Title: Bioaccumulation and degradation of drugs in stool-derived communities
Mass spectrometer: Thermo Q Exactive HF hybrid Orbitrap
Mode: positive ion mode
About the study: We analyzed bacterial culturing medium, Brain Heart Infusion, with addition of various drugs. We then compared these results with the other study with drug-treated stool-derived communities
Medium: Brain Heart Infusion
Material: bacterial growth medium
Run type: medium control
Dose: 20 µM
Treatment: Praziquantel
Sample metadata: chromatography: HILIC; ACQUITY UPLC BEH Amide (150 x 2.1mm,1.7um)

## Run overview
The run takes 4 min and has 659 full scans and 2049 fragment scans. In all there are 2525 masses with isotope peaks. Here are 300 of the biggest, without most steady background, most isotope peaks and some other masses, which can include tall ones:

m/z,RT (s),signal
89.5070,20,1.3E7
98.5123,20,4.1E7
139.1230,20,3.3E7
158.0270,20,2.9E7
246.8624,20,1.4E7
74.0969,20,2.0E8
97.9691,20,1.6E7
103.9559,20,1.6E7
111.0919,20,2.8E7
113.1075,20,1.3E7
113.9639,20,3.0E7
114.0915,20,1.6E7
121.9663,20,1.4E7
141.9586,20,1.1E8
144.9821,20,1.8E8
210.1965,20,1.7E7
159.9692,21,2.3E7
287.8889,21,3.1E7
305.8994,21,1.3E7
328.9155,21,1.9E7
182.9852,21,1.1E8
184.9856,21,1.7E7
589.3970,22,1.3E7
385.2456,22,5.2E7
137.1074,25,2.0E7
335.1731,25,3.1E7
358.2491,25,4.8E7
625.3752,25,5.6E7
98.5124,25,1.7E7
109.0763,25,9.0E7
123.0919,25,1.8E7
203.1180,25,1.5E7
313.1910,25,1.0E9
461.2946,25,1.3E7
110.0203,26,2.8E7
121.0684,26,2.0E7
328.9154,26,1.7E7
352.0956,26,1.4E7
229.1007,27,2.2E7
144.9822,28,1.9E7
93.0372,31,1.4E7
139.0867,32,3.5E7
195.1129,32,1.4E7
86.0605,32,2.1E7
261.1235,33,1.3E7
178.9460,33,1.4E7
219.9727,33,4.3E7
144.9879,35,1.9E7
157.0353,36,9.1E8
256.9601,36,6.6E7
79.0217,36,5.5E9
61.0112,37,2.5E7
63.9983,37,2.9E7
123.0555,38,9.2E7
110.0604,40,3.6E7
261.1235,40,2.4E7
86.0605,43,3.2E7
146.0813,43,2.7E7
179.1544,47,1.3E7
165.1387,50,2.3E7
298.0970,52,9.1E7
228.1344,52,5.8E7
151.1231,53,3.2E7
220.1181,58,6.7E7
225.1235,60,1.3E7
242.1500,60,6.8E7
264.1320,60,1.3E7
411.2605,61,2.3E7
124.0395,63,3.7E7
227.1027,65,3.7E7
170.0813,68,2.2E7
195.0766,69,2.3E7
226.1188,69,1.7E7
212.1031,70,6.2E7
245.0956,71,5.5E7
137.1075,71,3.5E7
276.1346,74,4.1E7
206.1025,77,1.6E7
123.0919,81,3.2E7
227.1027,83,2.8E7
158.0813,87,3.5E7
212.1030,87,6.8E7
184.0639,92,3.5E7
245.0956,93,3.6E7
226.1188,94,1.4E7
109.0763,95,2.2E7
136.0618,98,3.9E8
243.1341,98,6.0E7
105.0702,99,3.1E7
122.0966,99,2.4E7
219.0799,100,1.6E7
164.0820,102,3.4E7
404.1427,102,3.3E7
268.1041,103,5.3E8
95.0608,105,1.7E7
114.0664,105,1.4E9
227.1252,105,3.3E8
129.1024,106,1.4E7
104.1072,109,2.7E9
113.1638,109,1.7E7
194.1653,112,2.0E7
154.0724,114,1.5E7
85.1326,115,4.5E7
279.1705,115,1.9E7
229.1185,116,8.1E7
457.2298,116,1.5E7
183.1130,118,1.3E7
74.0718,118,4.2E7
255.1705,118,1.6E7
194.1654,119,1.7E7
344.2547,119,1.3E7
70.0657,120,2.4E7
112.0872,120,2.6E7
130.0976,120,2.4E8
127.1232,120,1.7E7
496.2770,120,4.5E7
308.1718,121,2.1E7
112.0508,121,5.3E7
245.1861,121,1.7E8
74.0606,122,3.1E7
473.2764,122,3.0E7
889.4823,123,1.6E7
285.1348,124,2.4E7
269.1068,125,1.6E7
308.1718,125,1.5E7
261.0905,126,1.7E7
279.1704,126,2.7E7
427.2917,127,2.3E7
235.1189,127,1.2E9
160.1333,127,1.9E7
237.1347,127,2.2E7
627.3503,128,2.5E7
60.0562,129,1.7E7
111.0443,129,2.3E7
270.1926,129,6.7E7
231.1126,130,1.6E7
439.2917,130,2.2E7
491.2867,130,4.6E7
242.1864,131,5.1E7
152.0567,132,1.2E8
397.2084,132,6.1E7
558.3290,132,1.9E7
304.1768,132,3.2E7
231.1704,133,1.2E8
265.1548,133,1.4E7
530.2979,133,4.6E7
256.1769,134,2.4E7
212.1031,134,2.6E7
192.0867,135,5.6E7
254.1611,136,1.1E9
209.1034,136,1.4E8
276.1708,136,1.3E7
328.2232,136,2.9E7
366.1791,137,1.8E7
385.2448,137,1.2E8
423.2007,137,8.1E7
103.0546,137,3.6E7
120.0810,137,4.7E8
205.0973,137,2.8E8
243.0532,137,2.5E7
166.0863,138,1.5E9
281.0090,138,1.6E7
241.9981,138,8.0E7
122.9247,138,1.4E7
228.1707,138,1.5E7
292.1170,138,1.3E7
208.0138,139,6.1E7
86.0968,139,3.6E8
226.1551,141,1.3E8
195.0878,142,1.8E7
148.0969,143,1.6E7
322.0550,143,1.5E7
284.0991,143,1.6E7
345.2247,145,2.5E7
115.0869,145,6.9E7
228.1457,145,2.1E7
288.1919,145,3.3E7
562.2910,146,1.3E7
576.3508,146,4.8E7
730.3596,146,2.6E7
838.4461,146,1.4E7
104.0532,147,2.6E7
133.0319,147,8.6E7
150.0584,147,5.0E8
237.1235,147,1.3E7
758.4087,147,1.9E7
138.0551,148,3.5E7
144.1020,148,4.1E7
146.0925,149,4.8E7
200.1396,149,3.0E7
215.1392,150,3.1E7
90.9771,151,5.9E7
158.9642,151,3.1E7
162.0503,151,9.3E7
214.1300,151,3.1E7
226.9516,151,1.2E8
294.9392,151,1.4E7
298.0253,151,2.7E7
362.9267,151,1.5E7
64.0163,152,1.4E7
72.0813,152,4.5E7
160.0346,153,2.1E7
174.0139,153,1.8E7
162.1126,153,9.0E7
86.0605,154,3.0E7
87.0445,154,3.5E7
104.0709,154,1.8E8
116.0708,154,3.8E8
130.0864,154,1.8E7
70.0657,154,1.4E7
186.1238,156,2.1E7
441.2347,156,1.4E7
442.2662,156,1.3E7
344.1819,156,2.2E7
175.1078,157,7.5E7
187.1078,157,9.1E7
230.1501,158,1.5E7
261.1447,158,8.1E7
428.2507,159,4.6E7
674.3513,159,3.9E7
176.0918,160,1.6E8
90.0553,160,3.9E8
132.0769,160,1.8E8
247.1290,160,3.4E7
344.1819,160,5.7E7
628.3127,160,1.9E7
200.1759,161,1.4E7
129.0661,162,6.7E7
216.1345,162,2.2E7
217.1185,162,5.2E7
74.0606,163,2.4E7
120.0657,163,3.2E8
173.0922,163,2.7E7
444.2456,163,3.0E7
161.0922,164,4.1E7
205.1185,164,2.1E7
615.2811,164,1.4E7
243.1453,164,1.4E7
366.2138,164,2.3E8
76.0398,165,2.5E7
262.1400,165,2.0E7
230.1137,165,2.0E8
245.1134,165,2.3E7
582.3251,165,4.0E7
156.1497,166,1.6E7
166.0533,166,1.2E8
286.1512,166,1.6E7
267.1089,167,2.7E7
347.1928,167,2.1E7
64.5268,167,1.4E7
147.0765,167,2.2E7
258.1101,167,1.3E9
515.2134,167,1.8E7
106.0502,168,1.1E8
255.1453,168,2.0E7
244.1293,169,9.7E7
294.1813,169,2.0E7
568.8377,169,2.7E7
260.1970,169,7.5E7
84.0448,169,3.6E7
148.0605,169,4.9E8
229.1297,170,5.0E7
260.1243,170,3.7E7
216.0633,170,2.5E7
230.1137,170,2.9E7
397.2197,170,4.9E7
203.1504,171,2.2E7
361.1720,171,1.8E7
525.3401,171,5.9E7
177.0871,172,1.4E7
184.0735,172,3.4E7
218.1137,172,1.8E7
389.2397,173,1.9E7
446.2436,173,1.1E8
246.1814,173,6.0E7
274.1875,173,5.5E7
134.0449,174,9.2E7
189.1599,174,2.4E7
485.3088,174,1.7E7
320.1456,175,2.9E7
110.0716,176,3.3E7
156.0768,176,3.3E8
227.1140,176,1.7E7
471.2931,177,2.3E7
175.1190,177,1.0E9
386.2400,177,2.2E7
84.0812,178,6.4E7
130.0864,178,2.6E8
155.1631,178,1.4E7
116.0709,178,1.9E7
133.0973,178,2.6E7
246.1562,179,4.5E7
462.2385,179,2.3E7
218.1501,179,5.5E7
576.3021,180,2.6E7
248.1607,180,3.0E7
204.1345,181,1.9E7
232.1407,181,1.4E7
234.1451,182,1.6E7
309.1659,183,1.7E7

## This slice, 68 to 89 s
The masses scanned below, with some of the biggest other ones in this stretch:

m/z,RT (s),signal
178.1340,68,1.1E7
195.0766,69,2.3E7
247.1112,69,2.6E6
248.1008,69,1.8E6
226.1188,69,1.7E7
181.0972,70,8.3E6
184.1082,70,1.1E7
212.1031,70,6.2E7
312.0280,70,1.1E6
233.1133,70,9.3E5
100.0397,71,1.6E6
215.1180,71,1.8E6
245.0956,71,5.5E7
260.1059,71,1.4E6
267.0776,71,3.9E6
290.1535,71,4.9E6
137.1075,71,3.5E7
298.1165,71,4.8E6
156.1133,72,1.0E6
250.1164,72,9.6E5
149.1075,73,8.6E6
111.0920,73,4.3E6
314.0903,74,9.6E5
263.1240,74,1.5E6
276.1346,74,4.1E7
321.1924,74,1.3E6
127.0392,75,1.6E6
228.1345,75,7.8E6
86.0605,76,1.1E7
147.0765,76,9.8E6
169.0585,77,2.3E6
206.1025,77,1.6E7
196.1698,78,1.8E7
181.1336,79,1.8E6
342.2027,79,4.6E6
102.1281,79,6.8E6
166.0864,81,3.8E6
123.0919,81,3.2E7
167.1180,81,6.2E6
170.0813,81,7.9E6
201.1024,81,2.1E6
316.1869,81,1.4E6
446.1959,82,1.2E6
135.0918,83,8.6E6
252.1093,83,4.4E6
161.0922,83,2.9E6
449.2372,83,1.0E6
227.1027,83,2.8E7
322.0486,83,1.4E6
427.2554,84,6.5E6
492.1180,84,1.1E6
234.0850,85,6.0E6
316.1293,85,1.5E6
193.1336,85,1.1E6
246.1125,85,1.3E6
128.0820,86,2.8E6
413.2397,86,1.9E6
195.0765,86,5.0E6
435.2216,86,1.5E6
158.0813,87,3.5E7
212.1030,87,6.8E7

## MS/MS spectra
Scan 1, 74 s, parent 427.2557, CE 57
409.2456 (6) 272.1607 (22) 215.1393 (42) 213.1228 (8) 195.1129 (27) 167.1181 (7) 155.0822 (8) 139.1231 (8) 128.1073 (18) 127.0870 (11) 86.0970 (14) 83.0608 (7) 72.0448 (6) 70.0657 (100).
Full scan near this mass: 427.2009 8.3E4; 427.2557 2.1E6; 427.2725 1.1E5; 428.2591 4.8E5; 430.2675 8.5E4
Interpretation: C20H35N4O6+; most likely C20H34N4O6 as [M+H]+. No structure assigned. Confidence 0.89. Likely class: Polypeptides.
Assigned peaks: 409.2456 C20H33N4O5+ loss of H2O; 272.1607 C12H22N3O4+ loss of C8H13NO2; 215.1393 C10H19N2O3+; 195.1129 C10H15N2O2+; 167.1181 C9H15N2O+; 155.0822 C7H11N2O2+; 139.1231 C8H15N2+; 128.1073 C7H14NO+; 127.0870 C6H11N2O+; 86.0970 C5H12N+; 83.0608 C4H7N2+; 72.0448 C3H6NO+; 70.0657 C4H8N+
Ranked candidates for C20H34N4O6 [M+H]+: CC(=O)NC(CC(C)C)C(=O)NCC(=O)N1CCCC1C(=O)NC(C(=O)O)C(C)C (in silico): 0.12; none of these: 0.88

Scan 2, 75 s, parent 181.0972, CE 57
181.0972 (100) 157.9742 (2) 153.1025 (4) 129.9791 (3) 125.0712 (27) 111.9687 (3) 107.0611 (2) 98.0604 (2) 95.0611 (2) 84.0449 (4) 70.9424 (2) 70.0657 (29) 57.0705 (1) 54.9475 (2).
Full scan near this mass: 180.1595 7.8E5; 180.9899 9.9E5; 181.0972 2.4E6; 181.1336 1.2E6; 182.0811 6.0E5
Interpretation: The ion is C9H13N2O2+. Possibly formed in the source. Confidence 0.99.
Assigned peaks: 181.0972 C9H13N2O2+ (precursor); 153.1025 C8H13N2O+ loss of CO; 125.0712 C6H9N2O+ loss of C3H4O; 107.0611 C6H7N2+ loss of C3H6O2; 98.0604 C5H8NO+ loss of C4H5NO; 95.0611 C5H7N2+ loss of C4H6O2; 84.0449 C4H6NO+ loss of C5H7NO; 70.0657 C4H8N+ loss of C5H5NO2; 57.0705 C4H9+ loss of C5H4N2O2

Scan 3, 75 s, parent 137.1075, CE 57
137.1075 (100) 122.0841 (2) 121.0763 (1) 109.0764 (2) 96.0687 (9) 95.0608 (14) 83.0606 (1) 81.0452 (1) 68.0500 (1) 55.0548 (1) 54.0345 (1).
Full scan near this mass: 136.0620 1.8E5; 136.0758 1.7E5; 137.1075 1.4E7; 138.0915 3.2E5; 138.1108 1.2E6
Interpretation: The ion is C8H13N2+. Confidence 1.00.
Assigned peaks: 137.1075 C8H13N2+ (precursor); 122.0841 C7H10N2+•; 109.0764 C6H9N2+ loss of C2H4; 95.0608 C5H7N2+ loss of C3H6; 83.0606 C4H7N2+ loss of C4H6; 81.0452 C4H5N2+ loss of C4H8; 68.0500 C4H6N+ loss of C4H7N; 55.0548 C4H7+ loss of C4H6N2
Ranked candidates for C8H13N2 [M]+: 1-methyl-5,6,7,8-tetrahydroimidazo[1,2-a]pyridin-1-ium, C[n+]1ccn2c1CCCC2: 0.23; none of these: 0.77

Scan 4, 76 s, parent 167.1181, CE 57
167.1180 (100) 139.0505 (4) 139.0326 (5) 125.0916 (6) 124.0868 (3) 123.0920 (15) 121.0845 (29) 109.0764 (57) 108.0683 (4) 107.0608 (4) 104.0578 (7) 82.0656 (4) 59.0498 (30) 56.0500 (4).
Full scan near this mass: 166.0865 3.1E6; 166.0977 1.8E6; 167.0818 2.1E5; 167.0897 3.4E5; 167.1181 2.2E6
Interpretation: The ion is C9H15N2O+. Confidence 0.97.
Assigned peaks: 167.1180 C9H15N2O+ (precursor); 123.0920 C7H11N2+ loss of C2H4O; 109.0764 C6H9N2+ loss of C3H6O; 107.0608 C6H7N2+ loss of C3H8O; 82.0656 C5H8N+ loss of C4H7NO; 59.0498 C3H7O+ loss of C6H8N2; 56.0500 C3H6N+ loss of C6H9NO

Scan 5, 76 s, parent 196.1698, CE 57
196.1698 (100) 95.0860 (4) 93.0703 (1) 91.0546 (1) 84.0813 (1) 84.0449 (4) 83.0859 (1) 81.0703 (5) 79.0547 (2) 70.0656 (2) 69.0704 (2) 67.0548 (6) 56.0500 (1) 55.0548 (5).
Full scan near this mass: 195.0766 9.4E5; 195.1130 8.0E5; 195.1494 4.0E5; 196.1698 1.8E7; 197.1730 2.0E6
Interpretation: C12H22NO+; most likely C12H21NO as [M+H]+. No structure assigned. Confidence 0.75.
Assigned peaks: 196.1698 C12H22NO+ (precursor); 95.0860 C7H11+ loss of C5H11NO; 93.0703 C7H9+ loss of C5H13NO; 91.0546 C7H7+; 84.0813 C5H10N+ loss of C7H12O; 84.0449 C4H6NO+ loss of C8H16; 83.0859 C6H11+ loss of C6H11NO; 81.0703 C6H9+ loss of C6H13NO; 79.0547 C6H7+ loss of C6H15NO; 70.0656 C4H8N+ loss of C8H14O; 69.0704 C5H9+ loss of C7H13NO; 67.0548 C5H7+ loss of C7H15NO; 56.0500 C3H6N+ loss of C9H16O; 55.0548 C4H7+ loss of C8H15NO
Ranked candidates for C12H21NO [M+H]+: 5-[(E)-oct-1-enyl]pyrrolidin-2-one, CCCCCCC=CC1CCC(=O)N1: 0.16; none of these: 0.84

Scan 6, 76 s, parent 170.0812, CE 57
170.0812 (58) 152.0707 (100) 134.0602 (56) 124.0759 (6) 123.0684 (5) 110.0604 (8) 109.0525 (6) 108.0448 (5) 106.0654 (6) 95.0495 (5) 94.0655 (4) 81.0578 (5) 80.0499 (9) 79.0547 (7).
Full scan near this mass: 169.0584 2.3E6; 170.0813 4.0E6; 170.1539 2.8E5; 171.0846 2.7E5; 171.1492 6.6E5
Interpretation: C8H12NO3+; most likely C8H11NO3 as [M+H]+. No structure assigned. Confidence 0.96.
Assigned peaks: 170.0812 C8H12NO3+ (precursor); 152.0707 C8H10NO2+ loss of H2O; 134.0602 C8H8NO+ loss of 2 H2O; 124.0759 C7H10NO+ loss of CH2O2; 110.0604 C6H8NO+ loss of C2H4O2; 108.0448 C6H6NO+ loss of C2H6O2; 106.0654 C7H8N+ loss of CH2O2 + H2O; 95.0495 C6H7O+ loss of C2H5NO2; 94.0655 C6H8N+ loss of C2H4O3; 80.0499 C5H6N+ loss of C3H6O3; 79.0547 C6H7+ loss of C2H5NO3
Ranked candidates for C8H11NO3 [M+H]+: pyridoxine, Cc1ncc(CO)c(CO)c1O: 0.37; none of these: 0.63

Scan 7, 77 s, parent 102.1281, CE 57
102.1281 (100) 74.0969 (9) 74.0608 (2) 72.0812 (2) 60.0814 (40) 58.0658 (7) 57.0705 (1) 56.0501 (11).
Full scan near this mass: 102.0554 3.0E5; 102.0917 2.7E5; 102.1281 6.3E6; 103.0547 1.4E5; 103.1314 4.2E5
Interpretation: The ion is C6H16N+. Confidence 1.00. Likely class: Organonitrogen compounds.
Assigned peaks: 102.1281 C6H16N+ (precursor); 74.0969 C4H12N+ loss of C2H4; 60.0814 C3H10N+ loss of C3H6; 58.0658 C3H8N+ loss of C3H8

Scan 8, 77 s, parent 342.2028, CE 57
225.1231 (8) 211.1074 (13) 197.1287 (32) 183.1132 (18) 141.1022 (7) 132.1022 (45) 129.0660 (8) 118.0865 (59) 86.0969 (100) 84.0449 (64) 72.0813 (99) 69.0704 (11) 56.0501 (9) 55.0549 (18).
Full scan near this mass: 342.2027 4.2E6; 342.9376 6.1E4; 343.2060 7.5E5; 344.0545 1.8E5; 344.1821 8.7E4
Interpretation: The ion is C16H28N3O5+. Confidence 1.00.
Assigned peaks: 225.1231 C11H17N2O3+ loss of C5H11NO2; 211.1074 C10H15N2O3+ loss of C6H13NO2; 197.1287 C10H17N2O2+ loss of C6H11NO3; 183.1132 C9H15N2O2+ loss of C7H13NO3; 141.1022 C7H13N2O+; 132.1022 C6H14NO2+; 129.0660 C5H9N2O2+; 118.0865 C5H12NO2+; 86.0969 C5H12N+; 84.0449 C4H6NO+; 72.0813 C4H10N+; 69.0704 C5H9+; 56.0501 C3H6N+; 55.0549 C4H7+
Ranked candidates: Glu-Ile-Val, CCC(C)C(NC(=O)C(N)CCC(=O)O)C(=O)NC(C(=O)O)C(C)C as [M+H-H2O]+: 0.11; CCC(C)C(NC(=O)C1CCC(=O)N1)C(=O)NC(C(=O)O)C(C)C as [M+H]+ (in silico): 0.09; none of these: 0.80

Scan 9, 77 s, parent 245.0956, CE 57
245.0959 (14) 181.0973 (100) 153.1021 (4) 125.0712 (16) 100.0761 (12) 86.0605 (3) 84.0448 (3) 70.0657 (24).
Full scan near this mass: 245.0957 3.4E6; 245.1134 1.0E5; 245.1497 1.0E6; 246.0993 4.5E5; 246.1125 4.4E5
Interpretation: C10H17N2O3S+; most likely C10H16N2O3S as [M+H]+. No structure assigned. Confidence 0.95.
Assigned peaks: 245.0959 C10H17N2O3S+ (precursor); 181.0973 C9H13N2O2+ loss of CH4OS; 125.0712 C6H9N2O+ loss of C4H8O2S; 100.0761 C5H10NO+ loss of C5H7NO2S; 70.0657 C4H8N+ loss of C6H9NO3S
Ranked candidates for C10H16N2O3S [M+H]+: Cyclo(L-Pro-OMet), C[S+]([O-])CCC1NC(=O)C2CCCN2C1=O: 0.49; none of these: 0.51

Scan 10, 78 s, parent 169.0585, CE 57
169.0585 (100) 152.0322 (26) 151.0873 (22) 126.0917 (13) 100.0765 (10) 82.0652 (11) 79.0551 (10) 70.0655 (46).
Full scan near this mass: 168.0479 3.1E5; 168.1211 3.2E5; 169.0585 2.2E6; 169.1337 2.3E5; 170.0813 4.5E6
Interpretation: C5H10N2NaO3+; most likely C5H10N2O3 as [M+Na]+. No structure assigned. Confidence 0.96. Likely class: Carboxylic acids and derivatives.
Assigned peaks: 169.0585 C5H10N2NaO3+ (precursor); 152.0322 C5H7NNaO3+ loss of NH3; 100.0765 C5H10NO+ loss of NNaO2; 82.0652 C5H8N+ loss of H2NNaO3; 70.0655 C4H8N+ loss of CH2NNaO3
Ranked candidates for C5H10N2O3 [M+Na]+: Glutamine, NC(=O)CCC(N)C(=O)O: 0.37; 4-Ureido-butyric acid, NC(=O)NCCCC(=O)O: 0.06; none of these: 0.57

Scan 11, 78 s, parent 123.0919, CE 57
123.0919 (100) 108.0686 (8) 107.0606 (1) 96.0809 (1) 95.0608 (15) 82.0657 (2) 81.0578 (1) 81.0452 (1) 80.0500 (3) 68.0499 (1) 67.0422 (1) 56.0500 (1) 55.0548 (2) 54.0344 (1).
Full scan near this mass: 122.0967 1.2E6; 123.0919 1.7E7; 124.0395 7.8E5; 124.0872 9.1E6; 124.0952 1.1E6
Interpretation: The ion is C7H11N2+. Confidence 1.00. Likely class: Diazines.
Assigned peaks: 123.0919 C7H11N2+ (precursor); 108.0686 C6H8N2+•; 107.0606 C6H7N2+ loss of CH4; 95.0608 C5H7N2+ loss of C2H4; 82.0657 C5H8N+ loss of C2H3N; 81.0452 C4H5N2+ loss of C3H6; 80.0500 C5H6N+ loss of C2H5N; 68.0499 C4H6N+ loss of C3H5N; 56.0500 C3H6N+ loss of C4H5N; 55.0548 C4H7+ loss of C3H4N2; 54.0344 C3H4N+ loss of C4H7N

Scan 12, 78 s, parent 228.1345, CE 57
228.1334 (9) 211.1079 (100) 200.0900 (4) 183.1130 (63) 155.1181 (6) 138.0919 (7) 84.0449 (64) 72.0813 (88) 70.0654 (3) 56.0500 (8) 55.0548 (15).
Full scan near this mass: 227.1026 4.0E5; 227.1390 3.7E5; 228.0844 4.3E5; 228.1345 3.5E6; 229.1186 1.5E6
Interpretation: C10H18N3O3+; most likely C10H17N3O3 as [M+H]+. No structure assigned. Confidence 0.93. Likely class: Carboxylic acids and derivatives.
Assigned peaks: 228.1334 C10H18N3O3+ (precursor); 211.1079 C10H15N2O3+ loss of NH3; 183.1130 C9H15N2O2+ loss of CH3NO; 155.1181 C8H15N2O+ loss of C2H3NO2; 138.0919 C8H12NO+ loss of C2H6N2O2; 84.0449 C4H6NO+ loss of C6H12N2O2; 72.0813 C4H10N+ loss of C6H8N2O3; 56.0500 C3H6N+ loss of C7H12N2O3; 55.0548 C4H7+ loss of C6H11N3O3
Ranked candidates for C10H17N3O3 [M+H]+: CC(C)C1NC(=O)C(CCC(N)=O)NC1=O (in silico): 0.19; none of these: 0.81

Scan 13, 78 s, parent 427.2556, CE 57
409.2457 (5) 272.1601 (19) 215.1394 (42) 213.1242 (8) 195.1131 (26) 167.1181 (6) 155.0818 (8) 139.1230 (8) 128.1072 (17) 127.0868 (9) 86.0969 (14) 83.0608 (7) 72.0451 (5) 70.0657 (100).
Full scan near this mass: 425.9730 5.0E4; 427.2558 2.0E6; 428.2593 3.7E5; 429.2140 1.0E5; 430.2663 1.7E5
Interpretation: C20H35N4O6+; most likely C20H34N4O6 as [M+H]+. No structure assigned. Confidence 0.89. Likely class: Polypeptides.
Assigned peaks: 409.2457 C20H33N4O5+ loss of H2O; 215.1394 C10H19N2O3+; 213.1242 C10H17N2O3+; 195.1131 C10H15N2O2+; 167.1181 C9H15N2O+; 155.0818 C7H11N2O2+; 139.1230 C8H15N2+; 128.1072 C7H14NO+; 127.0868 C6H11N2O+; 86.0969 C5H12N+; 83.0608 C4H7N2+; 72.0451 C3H6NO+; 70.0657 C4H8N+
Ranked candidates for C20H34N4O6 [M+H]+: CC(=O)NC(CC(C)C)C(=O)NCC(=O)N1CCCC1C(=O)NC(C(=O)O)C(C)C (in silico): 0.12; none of these: 0.88

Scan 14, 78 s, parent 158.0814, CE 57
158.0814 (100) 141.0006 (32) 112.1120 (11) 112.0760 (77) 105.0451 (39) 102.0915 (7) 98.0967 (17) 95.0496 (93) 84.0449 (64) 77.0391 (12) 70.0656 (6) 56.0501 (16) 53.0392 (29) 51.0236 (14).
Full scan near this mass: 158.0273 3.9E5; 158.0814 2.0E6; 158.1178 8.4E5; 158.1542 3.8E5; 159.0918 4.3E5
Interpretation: The ion is C7H12NO3+. Confidence 1.00.
Assigned peaks: 158.0814 C7H12NO3+ (precursor); 112.0760 C6H10NO+ loss of CH2O2; 102.0915 C5H12NO+ loss of C2O2; 95.0496 C6H7O+ loss of CH5NO2; 84.0449 C4H6NO+ loss of C3H6O2; 77.0391 C6H5+; 70.0656 C4H8N+ loss of C3H4O3; 56.0501 C3H6N+ loss of C4H6O3; 53.0392 C4H5+ loss of C3H7NO3; 51.0236 C4H3+ loss of C3H9NO3

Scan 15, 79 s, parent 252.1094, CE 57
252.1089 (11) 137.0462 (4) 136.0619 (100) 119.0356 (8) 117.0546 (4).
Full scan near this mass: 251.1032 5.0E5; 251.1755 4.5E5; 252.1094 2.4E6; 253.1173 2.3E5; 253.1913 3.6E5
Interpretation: Putatively Deoxyadenosine (C10H13N5O3, [M+H]+): Nc1ncnc2c1ncn2C1CC(O)C(CO)O1 The isomer cordycepin (Nc1ncnc2c1ncn2C1OC(CO)CC1O) fits about as well. Compound class: Nucleosides, nucleotides, and analogues / Purine nucleosides.
Assigned peaks: 252.1089 C10H14N5O3+ (precursor); 137.0462 C5H5N4O+ loss of C5H9NO2; 136.0619 C5H6N5+ loss of C5H8O3; 119.0356 C5H3N4+ loss of C5H11NO3

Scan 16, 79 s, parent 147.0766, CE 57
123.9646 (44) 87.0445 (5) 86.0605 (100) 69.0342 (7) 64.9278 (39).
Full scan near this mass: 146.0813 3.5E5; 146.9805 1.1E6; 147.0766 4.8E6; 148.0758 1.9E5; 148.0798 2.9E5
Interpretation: Appears at about the same time as scan 10, and the two masses fit one molecule, C5H10N2O3, as [M+Na]+ there and [M+H]+ here. Tentatively 4-Ureido-butyric acid, NC(=O)NCCCC(=O)O (C5H10N2O3, [M+H]+). Confidence 0.50.
Assigned peaks: 87.0445 C4H7O2+ loss of CH4N2O; 86.0605 C4H8NO+ loss of CH3NO2; 69.0342 C4H5O+ loss of CH6N2O2
Ranked candidates for C5H10N2O3 [M+H]+: 4-Ureido-butyric acid, NC(=O)NCCCC(=O)O: 0.50; none of these: 0.50

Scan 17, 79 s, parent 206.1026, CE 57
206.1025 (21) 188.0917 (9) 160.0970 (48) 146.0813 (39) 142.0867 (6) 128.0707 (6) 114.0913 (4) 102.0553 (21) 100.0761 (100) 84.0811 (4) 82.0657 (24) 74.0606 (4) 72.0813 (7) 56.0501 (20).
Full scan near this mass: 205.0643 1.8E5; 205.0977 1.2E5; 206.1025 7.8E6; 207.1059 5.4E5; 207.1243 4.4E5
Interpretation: Level 3: related to the [M+H]+ ion of a known compound, CC(=O)OC(C)C(NC(C)C(O)O)C(=O)O, with -CH2O (-30.0106 Da). Formula C8H15NO5, [M+H]+. The scaffold is a hypothesis.
Assigned peaks: 206.1025 C8H16NO5+ (precursor); 188.0917 C8H14NO4+ loss of H2O; 160.0970 C7H14NO3+ loss of CH2O2; 146.0813 C6H12NO3+ loss of C2H4O2; 142.0867 C7H12NO2+ loss of CH2O2 + H2O; 128.0707 C6H10NO2+ loss of C2H6O3; 102.0553 C4H8NO2+ loss of C4H8O3; 100.0761 C5H10NO+ loss of C3H6O4; 84.0811 C5H10N+ loss of C3H6O5; 82.0657 C5H8N+ loss of C3H8O5; 74.0606 C3H8NO+ loss of C5H8O4; 56.0501 C3H6N+ loss of C5H10O5

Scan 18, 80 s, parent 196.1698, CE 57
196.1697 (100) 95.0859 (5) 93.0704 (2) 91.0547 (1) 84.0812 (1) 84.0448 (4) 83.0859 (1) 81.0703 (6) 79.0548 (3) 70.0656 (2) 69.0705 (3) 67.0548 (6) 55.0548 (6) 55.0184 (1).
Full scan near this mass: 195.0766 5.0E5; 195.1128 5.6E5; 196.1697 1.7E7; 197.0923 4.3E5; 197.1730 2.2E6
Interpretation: C12H22NO+; most likely C12H21NO as [M+H]+. No structure assigned. Confidence 0.75.
Assigned peaks: 196.1697 C12H22NO+ (precursor); 95.0859 C7H11+ loss of C5H11NO; 93.0704 C7H9+ loss of C5H13NO; 91.0547 C7H7+; 84.0812 C5H10N+ loss of C7H12O; 84.0448 C4H6NO+ loss of C8H16; 83.0859 C6H11+ loss of C6H11NO; 81.0703 C6H9+ loss of C6H13NO; 79.0548 C6H7+ loss of C6H15NO; 70.0656 C4H8N+ loss of C8H14O; 69.0705 C5H9+ loss of C7H13NO; 67.0548 C5H7+ loss of C7H15NO; 55.0548 C4H7+ loss of C8H15NO; 55.0184 C3H3O+ loss of C9H19N
Ranked candidates for C12H21NO [M+H]+: 5-[(E)-oct-1-enyl]pyrrolidin-2-one, CCCCCCC=CC1CCC(=O)N1: 0.16; none of these: 0.84

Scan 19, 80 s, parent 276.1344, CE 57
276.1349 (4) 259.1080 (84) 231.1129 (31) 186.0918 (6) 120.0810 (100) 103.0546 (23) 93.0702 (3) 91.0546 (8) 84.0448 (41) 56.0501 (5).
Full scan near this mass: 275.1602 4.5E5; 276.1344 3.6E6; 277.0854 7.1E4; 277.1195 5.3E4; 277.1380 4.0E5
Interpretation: The ion is C14H18N3O3+. Confidence 1.00.
Assigned peaks: 276.1349 C14H18N3O3+ (precursor); 259.1080 C14H15N2O3+ loss of NH3; 231.1129 C13H15N2O2+ loss of CH3NO; 186.0918 C12H12NO+ loss of C2H6N2O2; 120.0810 C8H10N+ loss of C6H8N2O3; 103.0546 C8H7+ loss of C6H11N3O3; 91.0546 C7H7+ loss of C7H11N3O3; 84.0448 C4H6NO+ loss of C10H12N2O2; 56.0501 C3H6N+

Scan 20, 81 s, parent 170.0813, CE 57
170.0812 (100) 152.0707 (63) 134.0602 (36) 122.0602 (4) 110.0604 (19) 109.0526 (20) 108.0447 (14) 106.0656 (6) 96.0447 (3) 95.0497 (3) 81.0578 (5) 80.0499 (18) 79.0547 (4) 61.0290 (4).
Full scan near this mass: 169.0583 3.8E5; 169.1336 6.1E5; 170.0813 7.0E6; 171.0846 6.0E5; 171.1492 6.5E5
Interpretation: C8H12NO3+; most likely C8H11NO3 as [M+H]+. No structure assigned. Confidence 0.96. Likely class: Pyridines and derivatives.
Assigned peaks: 170.0812 C8H12NO3+ (precursor); 152.0707 C8H10NO2+ loss of H2O; 134.0602 C8H8NO+ loss of 2 H2O; 122.0602 C7H8NO+ loss of CH4O2; 110.0604 C6H8NO+ loss of C2H4O2; 109.0526 C6H7NO+•; 108.0447 C6H6NO+ loss of C2H6O2; 106.0656 C7H8N+ loss of CH2O2 + H2O; 96.0447 C5H6NO+ loss of C3H6O2; 95.0497 C6H7O+ loss of C2H5NO2; 80.0499 C5H6N+ loss of C3H6O3; 79.0547 C6H7+ loss of C2H5NO3; 61.0290 C2H5O2+ loss of C6H7NO
Ranked candidates for C8H11NO3 [M+H]+: pyridoxine, Cc1ncc(CO)c(CO)c1O: 0.37; none of these: 0.63

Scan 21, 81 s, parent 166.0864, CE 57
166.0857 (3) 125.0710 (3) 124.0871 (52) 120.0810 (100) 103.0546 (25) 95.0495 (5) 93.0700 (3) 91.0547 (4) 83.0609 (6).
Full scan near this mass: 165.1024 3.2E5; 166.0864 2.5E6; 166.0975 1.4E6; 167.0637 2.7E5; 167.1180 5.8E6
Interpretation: The ion is C9H12NO2+. Confidence 1.00. Likely class: Carboxylic acids and derivatives. Possibly formed in the source.
Assigned peaks: 166.0857 C9H12NO2+ (precursor); 120.0810 C8H10N+ loss of CH2O2; 103.0546 C8H7+ loss of CH5NO2; 95.0495 C6H7O+ loss of C3H5NO; 91.0547 C7H7+ loss of C2H5NO2

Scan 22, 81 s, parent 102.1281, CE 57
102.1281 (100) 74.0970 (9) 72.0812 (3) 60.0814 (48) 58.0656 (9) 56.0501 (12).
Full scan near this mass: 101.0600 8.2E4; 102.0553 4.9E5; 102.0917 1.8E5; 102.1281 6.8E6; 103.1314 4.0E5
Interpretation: The ion is C6H16N+. Confidence 1.00. Likely class: Organonitrogen compounds.
Assigned peaks: 102.1281 C6H16N+ (precursor); 74.0970 C4H12N+ loss of C2H4; 72.0812 C4H10N+ loss of C2H6; 60.0814 C3H10N+ loss of C3H6; 58.0656 C3H8N+ loss of C3H8

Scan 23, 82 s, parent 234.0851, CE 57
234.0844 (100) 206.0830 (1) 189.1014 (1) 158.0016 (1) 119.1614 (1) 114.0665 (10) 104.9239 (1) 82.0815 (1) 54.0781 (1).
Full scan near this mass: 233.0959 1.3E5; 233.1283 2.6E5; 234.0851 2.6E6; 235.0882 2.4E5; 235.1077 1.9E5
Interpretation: C9H13N3NaO3+; most likely C9H13N3O3 as [M+Na]+. No structure assigned. Confidence 0.91. Likely class: Carboxylic acids and derivatives. Another ion of the same compound would help confirm this.
Assigned peaks: 234.0844 C9H13N3NaO3+ (precursor); 114.0665 C4H8N3O+ loss of C5H5NaO2

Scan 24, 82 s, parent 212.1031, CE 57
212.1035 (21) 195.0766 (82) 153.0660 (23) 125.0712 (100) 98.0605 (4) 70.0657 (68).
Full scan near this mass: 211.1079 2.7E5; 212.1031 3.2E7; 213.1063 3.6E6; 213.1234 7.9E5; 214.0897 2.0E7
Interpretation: Elutes with scan 23, and the two masses fit one molecule, C9H13N3O3, as [M+Na]+ there and [M+H]+ here. So this ion is probably C9H14N3O3+.
Assigned peaks: 212.1035 C9H14N3O3+ (precursor); 195.0766 C9H11N2O3+ loss of NH3; 153.0660 C7H9N2O2+ loss of C2H5NO; 125.0712 C6H9N2O+ loss of C3H5NO2; 70.0657 C4H8N+ loss of C5H6N2O3

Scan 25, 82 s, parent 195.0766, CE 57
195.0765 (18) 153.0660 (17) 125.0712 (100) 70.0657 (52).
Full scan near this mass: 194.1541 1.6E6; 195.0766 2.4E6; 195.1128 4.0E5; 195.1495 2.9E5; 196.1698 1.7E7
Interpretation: The ion is C9H11N2O3+. Confidence 1.00.
Assigned peaks: 195.0765 C9H11N2O3+ (precursor); 153.0660 C7H9N2O2+ loss of C2H2O; 125.0712 C6H9N2O+ loss of C3H2O2; 70.0657 C4H8N+ loss of C5H3NO3

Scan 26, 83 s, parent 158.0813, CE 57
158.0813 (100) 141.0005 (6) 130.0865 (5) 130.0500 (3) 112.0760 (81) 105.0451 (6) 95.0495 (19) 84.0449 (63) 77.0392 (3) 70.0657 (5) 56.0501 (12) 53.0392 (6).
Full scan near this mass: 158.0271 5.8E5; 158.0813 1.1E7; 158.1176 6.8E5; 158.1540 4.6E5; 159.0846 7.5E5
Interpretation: The ion is C7H12NO3+. Confidence 1.00.
Assigned peaks: 158.0813 C7H12NO3+ (precursor); 130.0865 C6H12NO2+ loss of CO; 112.0760 C6H10NO+ loss of CH2O2; 95.0495 C6H7O+ loss of CH5NO2; 84.0449 C4H6NO+ loss of C3H6O2; 70.0657 C4H8N+ loss of C3H4O3; 56.0501 C3H6N+ loss of C4H6O3; 53.0392 C4H5+ loss of C3H7NO3

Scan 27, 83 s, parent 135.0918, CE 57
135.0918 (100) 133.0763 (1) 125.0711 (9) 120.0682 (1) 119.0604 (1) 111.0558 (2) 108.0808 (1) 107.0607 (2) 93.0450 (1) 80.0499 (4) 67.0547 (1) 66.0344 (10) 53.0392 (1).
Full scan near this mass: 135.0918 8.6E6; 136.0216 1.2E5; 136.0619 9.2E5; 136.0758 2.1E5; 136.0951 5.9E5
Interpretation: The ion is C8H11N2+. Possibly formed in the source. Confidence 0.98.
Assigned peaks: 135.0918 C8H11N2+ (precursor); 120.0682 C7H8N2+•; 119.0604 C7H7N2+ loss of CH4; 108.0808 C7H10N+ loss of HCN; 107.0607 C6H7N2+ loss of C2H4; 93.0450 C5H5N2+ loss of C3H6; 80.0499 C5H6N+ loss of C3H5N; 67.0547 C5H7+ loss of C3H4N2; 66.0344 C4H4N+ loss of C4H7N; 53.0392 C4H5+ loss of C4H6N2

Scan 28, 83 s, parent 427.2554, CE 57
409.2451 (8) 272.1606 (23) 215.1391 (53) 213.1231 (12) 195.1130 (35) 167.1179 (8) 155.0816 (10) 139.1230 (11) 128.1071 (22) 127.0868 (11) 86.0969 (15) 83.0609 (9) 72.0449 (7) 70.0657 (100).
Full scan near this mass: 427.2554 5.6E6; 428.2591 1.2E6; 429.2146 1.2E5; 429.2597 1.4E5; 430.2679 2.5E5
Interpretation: C20H35N4O6+; most likely C20H34N4O6 as [M+H]+. No structure assigned. Confidence 0.89. Likely class: Polypeptides.
Assigned peaks: 409.2451 C20H33N4O5+ loss of H2O; 272.1606 C12H22N3O4+ loss of C8H13NO2; 215.1391 C10H19N2O3+; 213.1231 C10H17N2O3+; 195.1130 C10H15N2O2+; 167.1179 C9H15N2O+; 155.0816 C7H11N2O2+; 139.1230 C8H15N2+; 128.1071 C7H14NO+; 127.0868 C6H11N2O+; 86.0969 C5H12N+; 83.0609 C4H7N2+; 72.0449 C3H6NO+; 70.0657 C4H8N+
Ranked candidates for C20H34N4O6 [M+H]+: CC(=O)NC(CC(C)C)C(=O)NCC(=O)N1CCCC1C(=O)NC(C(=O)O)C(C)C (in silico): 0.12; none of these: 0.88

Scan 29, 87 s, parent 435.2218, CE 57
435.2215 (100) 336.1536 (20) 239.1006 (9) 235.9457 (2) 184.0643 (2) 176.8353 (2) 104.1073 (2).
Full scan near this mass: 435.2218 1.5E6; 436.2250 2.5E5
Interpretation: C19H32N4NaO6+; most likely C19H32N4O6 as [M+Na]+. No structure assigned. Confidence 0.93. Likely class: Polypeptides. Another ion of the same compound would help confirm this.
Assigned peaks: 435.2215 C19H32N4NaO6+ (precursor); 336.1536 C14H23N3NaO5+ loss of C5H9NO; 239.1006 C9H16N2NaO4+ loss of C10H16N2O2; 104.1073 C5H14NO+

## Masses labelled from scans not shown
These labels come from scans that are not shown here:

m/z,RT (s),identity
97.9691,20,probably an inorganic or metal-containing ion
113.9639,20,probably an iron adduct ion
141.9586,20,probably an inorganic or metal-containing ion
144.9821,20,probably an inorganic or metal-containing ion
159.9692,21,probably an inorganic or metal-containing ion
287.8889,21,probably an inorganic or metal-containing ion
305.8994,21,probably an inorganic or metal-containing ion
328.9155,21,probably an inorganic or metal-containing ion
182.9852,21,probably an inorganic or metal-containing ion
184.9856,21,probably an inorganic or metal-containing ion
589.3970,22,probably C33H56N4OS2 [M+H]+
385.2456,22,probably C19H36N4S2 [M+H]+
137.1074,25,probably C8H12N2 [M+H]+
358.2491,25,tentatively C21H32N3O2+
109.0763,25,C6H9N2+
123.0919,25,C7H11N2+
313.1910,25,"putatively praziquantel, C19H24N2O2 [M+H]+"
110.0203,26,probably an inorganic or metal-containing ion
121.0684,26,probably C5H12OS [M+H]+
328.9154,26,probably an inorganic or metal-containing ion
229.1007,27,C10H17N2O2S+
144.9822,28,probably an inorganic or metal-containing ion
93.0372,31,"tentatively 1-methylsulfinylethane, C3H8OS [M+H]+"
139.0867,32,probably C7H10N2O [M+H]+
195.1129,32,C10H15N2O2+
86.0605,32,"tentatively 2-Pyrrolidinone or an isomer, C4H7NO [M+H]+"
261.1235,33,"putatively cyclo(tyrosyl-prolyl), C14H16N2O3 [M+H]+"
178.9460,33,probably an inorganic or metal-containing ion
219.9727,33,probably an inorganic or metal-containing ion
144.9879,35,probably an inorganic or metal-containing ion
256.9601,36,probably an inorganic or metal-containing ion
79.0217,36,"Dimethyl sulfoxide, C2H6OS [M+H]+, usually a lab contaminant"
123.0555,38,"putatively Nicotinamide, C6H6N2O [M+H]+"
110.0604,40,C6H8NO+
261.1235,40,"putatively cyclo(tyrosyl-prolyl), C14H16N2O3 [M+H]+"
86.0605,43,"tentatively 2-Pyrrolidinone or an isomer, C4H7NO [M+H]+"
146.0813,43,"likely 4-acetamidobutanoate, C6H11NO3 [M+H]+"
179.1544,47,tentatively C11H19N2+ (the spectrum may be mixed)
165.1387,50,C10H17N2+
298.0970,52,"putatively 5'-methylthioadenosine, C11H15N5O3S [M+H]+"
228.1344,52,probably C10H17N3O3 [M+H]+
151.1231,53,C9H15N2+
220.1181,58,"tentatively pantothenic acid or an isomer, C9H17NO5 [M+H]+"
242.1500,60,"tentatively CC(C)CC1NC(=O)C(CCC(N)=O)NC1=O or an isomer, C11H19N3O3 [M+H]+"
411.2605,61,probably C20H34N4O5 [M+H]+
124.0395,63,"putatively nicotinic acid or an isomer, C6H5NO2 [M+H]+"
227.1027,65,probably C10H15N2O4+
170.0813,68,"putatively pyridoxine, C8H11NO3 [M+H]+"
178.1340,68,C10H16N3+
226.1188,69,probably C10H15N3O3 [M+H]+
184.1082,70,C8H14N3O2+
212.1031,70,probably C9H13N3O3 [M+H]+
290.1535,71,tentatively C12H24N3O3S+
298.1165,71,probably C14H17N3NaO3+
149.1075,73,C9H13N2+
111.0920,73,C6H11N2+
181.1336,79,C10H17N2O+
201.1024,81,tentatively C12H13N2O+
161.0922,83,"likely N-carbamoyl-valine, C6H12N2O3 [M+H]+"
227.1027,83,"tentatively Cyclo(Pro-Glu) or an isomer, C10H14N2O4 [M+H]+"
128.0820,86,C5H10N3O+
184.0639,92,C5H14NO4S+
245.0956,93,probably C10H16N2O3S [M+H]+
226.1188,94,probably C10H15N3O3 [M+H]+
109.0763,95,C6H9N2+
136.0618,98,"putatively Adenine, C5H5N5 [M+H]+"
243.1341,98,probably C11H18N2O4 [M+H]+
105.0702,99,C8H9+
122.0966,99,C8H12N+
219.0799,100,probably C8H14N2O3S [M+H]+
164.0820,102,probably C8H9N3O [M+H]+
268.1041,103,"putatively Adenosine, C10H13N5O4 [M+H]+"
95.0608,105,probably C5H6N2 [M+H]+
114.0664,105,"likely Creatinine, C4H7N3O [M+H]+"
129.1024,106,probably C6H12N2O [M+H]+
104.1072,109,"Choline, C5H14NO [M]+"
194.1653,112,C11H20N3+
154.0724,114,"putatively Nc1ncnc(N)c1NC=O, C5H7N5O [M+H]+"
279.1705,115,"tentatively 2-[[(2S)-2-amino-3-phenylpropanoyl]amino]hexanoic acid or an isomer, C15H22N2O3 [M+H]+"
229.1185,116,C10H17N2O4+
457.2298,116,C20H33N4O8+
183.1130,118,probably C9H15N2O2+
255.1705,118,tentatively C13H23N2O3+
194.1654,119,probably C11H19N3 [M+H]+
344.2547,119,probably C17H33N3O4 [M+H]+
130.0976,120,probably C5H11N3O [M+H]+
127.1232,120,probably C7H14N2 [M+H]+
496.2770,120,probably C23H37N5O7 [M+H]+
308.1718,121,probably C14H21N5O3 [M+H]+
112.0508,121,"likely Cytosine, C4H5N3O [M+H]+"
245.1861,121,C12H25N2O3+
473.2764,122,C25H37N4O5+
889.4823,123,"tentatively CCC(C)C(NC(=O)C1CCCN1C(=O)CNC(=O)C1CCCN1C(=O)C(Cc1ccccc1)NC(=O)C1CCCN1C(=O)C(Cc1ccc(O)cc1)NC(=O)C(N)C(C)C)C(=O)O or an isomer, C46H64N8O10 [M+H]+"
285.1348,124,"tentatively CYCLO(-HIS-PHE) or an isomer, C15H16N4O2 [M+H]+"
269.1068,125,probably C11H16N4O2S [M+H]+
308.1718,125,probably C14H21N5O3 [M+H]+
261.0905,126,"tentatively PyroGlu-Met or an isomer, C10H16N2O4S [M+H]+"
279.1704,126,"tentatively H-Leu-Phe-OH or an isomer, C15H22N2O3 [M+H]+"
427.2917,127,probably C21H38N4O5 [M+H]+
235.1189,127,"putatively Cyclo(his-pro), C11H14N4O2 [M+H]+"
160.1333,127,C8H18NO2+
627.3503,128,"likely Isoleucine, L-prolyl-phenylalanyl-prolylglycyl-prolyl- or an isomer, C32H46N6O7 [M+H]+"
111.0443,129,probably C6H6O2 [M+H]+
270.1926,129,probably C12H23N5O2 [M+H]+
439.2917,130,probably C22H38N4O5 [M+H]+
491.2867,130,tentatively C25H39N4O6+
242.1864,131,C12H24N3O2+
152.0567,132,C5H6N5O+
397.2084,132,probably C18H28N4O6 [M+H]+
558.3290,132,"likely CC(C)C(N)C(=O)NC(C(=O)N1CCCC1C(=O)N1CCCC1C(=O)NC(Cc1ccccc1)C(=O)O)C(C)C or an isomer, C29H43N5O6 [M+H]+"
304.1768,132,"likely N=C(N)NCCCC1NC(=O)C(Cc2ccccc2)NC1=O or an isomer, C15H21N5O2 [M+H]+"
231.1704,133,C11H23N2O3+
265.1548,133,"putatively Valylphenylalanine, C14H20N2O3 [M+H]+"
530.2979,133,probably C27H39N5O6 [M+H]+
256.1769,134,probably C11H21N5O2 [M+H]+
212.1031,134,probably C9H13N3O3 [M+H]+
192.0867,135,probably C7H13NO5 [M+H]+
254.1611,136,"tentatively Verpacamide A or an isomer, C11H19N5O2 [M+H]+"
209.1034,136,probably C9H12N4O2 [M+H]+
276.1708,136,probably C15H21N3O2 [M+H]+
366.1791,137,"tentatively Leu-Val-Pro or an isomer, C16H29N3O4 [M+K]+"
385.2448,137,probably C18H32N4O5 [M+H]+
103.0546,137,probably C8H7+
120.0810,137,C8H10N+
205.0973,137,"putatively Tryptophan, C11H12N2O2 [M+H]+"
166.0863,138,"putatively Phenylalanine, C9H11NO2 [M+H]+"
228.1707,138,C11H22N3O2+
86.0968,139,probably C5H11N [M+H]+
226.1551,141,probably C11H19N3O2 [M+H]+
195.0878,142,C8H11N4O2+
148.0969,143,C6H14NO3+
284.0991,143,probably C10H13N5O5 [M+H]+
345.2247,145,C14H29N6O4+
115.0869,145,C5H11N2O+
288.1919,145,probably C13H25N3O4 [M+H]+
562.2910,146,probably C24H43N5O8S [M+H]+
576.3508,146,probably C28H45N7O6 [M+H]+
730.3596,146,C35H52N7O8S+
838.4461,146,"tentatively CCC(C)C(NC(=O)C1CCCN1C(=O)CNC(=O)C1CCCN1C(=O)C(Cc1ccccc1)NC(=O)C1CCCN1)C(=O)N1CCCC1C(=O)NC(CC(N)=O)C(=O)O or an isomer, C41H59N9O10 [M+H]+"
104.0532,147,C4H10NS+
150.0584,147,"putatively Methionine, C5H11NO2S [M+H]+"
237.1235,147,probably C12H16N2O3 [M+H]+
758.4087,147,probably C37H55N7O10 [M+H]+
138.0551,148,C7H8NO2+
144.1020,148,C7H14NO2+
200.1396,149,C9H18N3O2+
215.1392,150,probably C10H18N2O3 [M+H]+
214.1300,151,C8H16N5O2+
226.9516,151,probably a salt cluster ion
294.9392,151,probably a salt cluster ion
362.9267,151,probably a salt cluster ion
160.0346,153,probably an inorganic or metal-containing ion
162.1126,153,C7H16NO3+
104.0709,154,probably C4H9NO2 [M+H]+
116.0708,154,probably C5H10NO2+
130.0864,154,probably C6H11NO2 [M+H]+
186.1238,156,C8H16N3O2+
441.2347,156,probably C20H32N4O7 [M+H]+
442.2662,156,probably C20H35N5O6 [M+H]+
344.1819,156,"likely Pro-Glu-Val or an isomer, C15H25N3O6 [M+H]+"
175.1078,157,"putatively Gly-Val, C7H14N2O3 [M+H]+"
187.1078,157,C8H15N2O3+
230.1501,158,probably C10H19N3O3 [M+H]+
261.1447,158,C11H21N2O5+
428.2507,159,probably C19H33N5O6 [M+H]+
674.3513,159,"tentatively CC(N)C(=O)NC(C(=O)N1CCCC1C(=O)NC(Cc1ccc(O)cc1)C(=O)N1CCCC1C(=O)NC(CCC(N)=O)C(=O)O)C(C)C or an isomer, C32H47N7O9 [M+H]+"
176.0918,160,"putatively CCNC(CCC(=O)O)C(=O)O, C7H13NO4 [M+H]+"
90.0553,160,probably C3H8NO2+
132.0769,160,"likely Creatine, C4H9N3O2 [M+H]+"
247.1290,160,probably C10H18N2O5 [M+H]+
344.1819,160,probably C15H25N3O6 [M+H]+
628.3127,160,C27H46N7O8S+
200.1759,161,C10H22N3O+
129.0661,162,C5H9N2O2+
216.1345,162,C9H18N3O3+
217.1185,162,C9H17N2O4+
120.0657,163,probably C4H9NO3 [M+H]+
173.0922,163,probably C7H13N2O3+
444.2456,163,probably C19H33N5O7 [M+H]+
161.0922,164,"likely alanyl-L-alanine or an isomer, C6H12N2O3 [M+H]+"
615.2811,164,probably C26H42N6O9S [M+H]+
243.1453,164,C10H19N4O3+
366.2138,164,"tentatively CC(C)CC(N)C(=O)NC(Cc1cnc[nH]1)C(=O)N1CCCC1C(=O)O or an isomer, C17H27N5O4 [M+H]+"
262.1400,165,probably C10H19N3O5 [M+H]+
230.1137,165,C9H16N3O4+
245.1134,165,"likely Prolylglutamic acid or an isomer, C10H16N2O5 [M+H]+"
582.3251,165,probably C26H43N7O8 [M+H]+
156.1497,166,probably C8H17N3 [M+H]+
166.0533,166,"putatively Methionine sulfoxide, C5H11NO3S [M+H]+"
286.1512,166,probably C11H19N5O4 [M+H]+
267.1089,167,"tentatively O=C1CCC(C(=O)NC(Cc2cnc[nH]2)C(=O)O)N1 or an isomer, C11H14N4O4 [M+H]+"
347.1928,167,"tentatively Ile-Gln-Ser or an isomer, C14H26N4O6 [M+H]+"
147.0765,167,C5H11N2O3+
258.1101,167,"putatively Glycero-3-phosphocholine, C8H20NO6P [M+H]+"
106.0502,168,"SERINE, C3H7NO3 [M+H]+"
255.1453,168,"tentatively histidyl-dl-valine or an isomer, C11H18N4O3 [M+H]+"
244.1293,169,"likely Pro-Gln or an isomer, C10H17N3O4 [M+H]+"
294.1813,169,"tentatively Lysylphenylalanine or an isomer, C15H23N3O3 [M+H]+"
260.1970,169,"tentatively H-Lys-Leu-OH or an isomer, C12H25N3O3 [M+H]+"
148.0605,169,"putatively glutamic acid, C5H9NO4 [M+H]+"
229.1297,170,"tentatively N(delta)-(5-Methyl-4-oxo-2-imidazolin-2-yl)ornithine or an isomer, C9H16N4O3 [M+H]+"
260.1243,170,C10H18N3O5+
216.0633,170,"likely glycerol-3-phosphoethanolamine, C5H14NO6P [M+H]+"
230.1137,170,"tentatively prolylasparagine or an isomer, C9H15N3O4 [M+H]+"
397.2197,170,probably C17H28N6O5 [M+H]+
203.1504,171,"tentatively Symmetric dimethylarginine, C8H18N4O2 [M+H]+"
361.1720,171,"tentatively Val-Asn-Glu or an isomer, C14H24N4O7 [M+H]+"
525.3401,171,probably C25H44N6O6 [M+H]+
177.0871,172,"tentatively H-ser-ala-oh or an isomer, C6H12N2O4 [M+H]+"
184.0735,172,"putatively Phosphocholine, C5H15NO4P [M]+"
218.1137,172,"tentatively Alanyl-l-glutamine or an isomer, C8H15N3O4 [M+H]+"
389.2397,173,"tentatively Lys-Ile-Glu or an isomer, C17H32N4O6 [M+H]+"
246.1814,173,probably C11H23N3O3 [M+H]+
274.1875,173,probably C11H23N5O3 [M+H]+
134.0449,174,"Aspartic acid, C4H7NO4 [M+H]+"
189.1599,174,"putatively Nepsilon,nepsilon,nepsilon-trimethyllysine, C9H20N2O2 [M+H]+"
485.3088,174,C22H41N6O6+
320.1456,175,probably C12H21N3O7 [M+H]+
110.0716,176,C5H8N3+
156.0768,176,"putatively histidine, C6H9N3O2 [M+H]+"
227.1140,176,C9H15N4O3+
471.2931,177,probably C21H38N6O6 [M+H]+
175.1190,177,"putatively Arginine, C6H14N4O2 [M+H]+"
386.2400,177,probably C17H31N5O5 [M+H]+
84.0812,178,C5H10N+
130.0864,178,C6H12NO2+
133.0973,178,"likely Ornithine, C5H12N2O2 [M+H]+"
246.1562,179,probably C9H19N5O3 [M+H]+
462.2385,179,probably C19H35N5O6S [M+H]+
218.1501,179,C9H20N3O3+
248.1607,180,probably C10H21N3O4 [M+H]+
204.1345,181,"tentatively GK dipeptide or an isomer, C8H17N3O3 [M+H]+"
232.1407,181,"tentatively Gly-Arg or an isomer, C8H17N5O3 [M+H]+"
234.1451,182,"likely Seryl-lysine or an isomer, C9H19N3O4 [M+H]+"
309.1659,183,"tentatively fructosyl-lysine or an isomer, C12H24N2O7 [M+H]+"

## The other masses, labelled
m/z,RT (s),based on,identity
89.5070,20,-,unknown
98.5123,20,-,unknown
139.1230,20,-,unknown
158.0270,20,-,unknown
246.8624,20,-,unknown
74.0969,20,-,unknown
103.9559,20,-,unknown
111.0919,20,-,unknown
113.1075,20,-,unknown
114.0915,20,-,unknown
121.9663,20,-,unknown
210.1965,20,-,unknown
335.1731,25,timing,probably [M+Na]+ of the molecule that gives 313.1910 (putatively praziquantel)
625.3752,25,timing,probably [2M+H]+ of the molecule that gives 313.1910 (putatively praziquantel)
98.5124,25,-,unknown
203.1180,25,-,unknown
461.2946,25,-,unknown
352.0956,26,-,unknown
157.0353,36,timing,"probably [2M+H]+ of the molecule that gives 79.0217 (Dimethyl sulfoxide), usually a lab contaminant"
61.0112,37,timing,"probably [M+H-H2O]+ of the molecule that gives 79.0217 (Dimethyl sulfoxide), usually a lab contaminant"
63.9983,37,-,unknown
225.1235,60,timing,probably [M+H-NH3]+ of the molecule that gives 242.1500 (tentatively CC(C)CC1NC(=O)C(CCC(N)=O)NC1=O or an isomer)
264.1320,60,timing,probably [M+Na]+ of the molecule that gives 242.1500 (tentatively CC(C)CC1NC(=O)C(CCC(N)=O)NC1=O or an isomer)
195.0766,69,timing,probably [M+H-NH3]+ of the molecule that gives 212.1031 (C9H13N3O3)
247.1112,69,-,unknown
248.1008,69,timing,probably [M+Na]+ of the molecule that gives 226.1188 (C10H15N3O3)
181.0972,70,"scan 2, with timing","C9H13N2O2+, probably an in-source fragment of the molecule that gives 245.0956 (C10H16N2O3S)"
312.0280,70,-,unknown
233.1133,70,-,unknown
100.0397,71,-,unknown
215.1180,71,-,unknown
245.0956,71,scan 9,probably C10H16N2O3S [M+H]+
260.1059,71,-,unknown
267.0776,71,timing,probably [M+Na]+ of the molecule that gives 245.0956 (C10H16N2O3S)
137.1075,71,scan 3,C8H13N2+
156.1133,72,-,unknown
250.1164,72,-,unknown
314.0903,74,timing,probably [M+K]+ of the molecule that gives 298.1165 (C14H17N3O3)
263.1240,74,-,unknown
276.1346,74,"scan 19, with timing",probably [M+H]+ of the molecule that gives 298.1165 (C14H17N3O3)
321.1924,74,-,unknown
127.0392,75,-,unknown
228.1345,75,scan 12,probably C10H17N3O3 [M+H]+
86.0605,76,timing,probably an in-source fragment of the molecule that gives 147.0765 (tentatively 4-Ureido-butyric acid)
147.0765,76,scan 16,"tentatively 4-Ureido-butyric acid, C5H10N2O3 [M+H]+"
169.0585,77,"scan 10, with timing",probably [M+Na]+ of the molecule that gives 147.0765 (tentatively 4-Ureido-butyric acid)
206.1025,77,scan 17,probably C8H15NO5 [M+H]+
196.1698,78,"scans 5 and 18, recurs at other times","probably C12H21NO [M+H]+ (perhaps background, or a peak's tail)"
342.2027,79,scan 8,C16H28N3O5+
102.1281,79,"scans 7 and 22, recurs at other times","C6H16N+ (perhaps background, or a peak's tail)"
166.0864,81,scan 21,C9H12NO2+
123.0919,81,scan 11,C7H11N2+
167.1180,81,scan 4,C9H15N2O+
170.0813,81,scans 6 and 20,probably C8H11NO3 [M+H]+
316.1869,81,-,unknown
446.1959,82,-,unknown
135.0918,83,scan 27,C8H11N2+
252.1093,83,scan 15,"putatively Deoxyadenosine or an isomer, C10H13N5O3 [M+H]+"
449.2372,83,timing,probably [M+Na]+ of the molecule that gives 427.2554 (C20H34N4O6)
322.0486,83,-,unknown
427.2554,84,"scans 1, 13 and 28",probably C20H34N4O6 [M+H]+
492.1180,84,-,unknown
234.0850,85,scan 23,probably C9H13N3O3 [M+Na]+
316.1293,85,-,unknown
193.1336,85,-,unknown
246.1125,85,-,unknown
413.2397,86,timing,probably [M+H]+ of the molecule that gives 435.2216 (C19H32N4O6)
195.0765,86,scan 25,C9H11N2O3+
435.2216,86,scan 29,probably C19H32N4O6 [M+Na]+
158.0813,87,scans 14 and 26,C7H12NO3+
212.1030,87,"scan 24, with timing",probably [M+H]+ of the molecule that gives 234.0850 (C9H13N3O3)
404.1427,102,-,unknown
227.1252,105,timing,probably [2M+H]+ of the molecule that gives 114.0664 (likely Creatinine)
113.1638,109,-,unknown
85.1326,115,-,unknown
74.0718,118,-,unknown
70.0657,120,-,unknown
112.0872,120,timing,probably [M+H-H2O]+ of the molecule that gives 130.0976 (C5H11N3O)
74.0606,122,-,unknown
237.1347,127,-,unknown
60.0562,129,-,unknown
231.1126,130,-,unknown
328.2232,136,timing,probably [M+H]+ of the molecule that gives 366.1791 (tentatively Leu-Val-Pro or an isomer)
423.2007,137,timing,probably [M+K]+ of the molecule that gives 385.2448 (C18H32N4O5)
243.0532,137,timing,probably [M+K]+ of the molecule that gives 205.0973 (putatively Tryptophan)
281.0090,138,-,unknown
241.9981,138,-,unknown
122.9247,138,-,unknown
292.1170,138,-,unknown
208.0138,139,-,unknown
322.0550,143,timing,probably [M+K]+ of the molecule that gives 284.0991 (C10H13N5O5)
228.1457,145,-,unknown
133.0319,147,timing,probably [M+H-NH3]+ of the molecule that gives 150.0584 (putatively Methionine)
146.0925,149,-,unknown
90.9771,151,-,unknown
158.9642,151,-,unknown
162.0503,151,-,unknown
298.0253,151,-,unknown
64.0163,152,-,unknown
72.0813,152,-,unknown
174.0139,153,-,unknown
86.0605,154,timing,probably [M+H-H2O]+ of the molecule that gives 104.0709 (C4H9NO2)
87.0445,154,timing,probably [M+H-NH3]+ of the molecule that gives 104.0709 (C4H9NO2)
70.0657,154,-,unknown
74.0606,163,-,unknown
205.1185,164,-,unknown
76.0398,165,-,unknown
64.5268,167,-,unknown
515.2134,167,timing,probably [2M+H]+ of the molecule that gives 258.1101 (putatively Glycero-3-phosphocholine)
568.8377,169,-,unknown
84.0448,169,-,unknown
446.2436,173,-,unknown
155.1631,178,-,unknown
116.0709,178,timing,probably [M+H-NH3]+ of the molecule that gives 133.0973 (likely Ornithine)
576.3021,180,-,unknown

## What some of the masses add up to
- At 25 s, 3 masses probably come from one molecule, putatively praziquantel (C19H24N2O2): 313.1910 [M+H]+, 335.1731 [M+Na]+ and 625.3752 [2M+H]+.
- At 36 s, 3 masses probably come from one molecule, Dimethyl sulfoxide (C2H6OS), usually a lab contaminant: 79.0217 [M+H]+, 61.0112 [M+H-H2O]+ and 157.0353 [2M+H]+.
- At 60 s, 3 masses probably come from one molecule, tentatively CC(C)CC1NC(=O)C(CCC(N)=O)NC1=O or an isomer (C11H19N3O3): 242.1500 [M+H]+, 264.1320 [M+Na]+ and 225.1235 [M+H-NH3]+.
- At 69 s, 2 masses probably come from one molecule, C10H15N3O3: 226.1188 [M+H]+ and 248.1008 [M+Na]+.
- At 70 s, 2 masses probably come from one molecule, C9H13N3O3: 212.1031 [M+H]+ and 195.0766 [M+H-NH3]+.
- At 71 s, 3 masses probably come from one molecule, C10H16N2O3S: 245.0956 [M+H]+, 267.0776 [M+Na]+ and 181.0972 fragment.
- At 71 s, 3 masses probably come from one molecule, C14H17N3O3: 298.1165 [M+Na]+, 276.1346 [M+H]+ and 314.0903 [M+K]+.
- At 76 s, 3 masses probably come from one molecule, tentatively 4-Ureido-butyric acid (C5H10N2O3): 147.0765 [M+H]+, 169.0585 [M+Na]+ and 86.0605 fragment.
- At 84 s, 2 masses probably come from one molecule, C20H34N4O6: 427.2554 [M+H]+ and 449.2372 [M+Na]+.
- At 85 s, 2 masses probably come from one molecule, C9H13N3O3: 234.0850 [M+Na]+ and 212.1030 [M+H]+.
- At 86 s, 2 masses probably come from one molecule, C19H32N4O6: 435.2216 [M+Na]+ and 413.2397 [M+H]+.
- At 105 s, 2 masses probably come from one molecule, likely Creatinine (C4H7N3O): 114.0664 [M+H]+ and 227.1252 [2M+H]+.
- At 120 s, 2 masses probably come from one molecule, C5H11N3O: 130.0976 [M+H]+ and 112.0872 [M+H-H2O]+.
- At 137 s, 2 masses probably come from one molecule, tentatively Leu-Val-Pro or an isomer (C16H29N3O4): 366.1791 [M+K]+ and 328.2232 [M+H]+.
- At 137 s, 2 masses probably come from one molecule, C18H32N4O5: 385.2448 [M+H]+ and 423.2007 [M+K]+.
- At 137 s, 2 masses probably come from one molecule, putatively Tryptophan (C11H12N2O2): 205.0973 [M+H]+ and 243.0532 [M+K]+.
- At 143 s, 2 masses probably come from one molecule, C10H13N5O5: 284.0991 [M+H]+ and 322.0550 [M+K]+.
- At 147 s, 2 masses probably come from one molecule, putatively Methionine (C5H11NO2S): 150.0584 [M+H]+ and 133.0319 [M+H-NH3]+.
- At 154 s, 3 masses probably come from one molecule, C4H9NO2: 104.0709 [M+H]+, 86.0605 [M+H-H2O]+ and 87.0445 [M+H-NH3]+.
- At 167 s, 2 masses probably come from one molecule, putatively Glycero-3-phosphocholine (C8H20NO6P): 258.1101 [M+H]+ and 515.2134 [2M+H]+.
- At 178 s, 2 masses probably come from one molecule, likely Ornithine (C5H12N2O2): 133.0973 [M+H]+ and 116.0709 [M+H-NH3]+.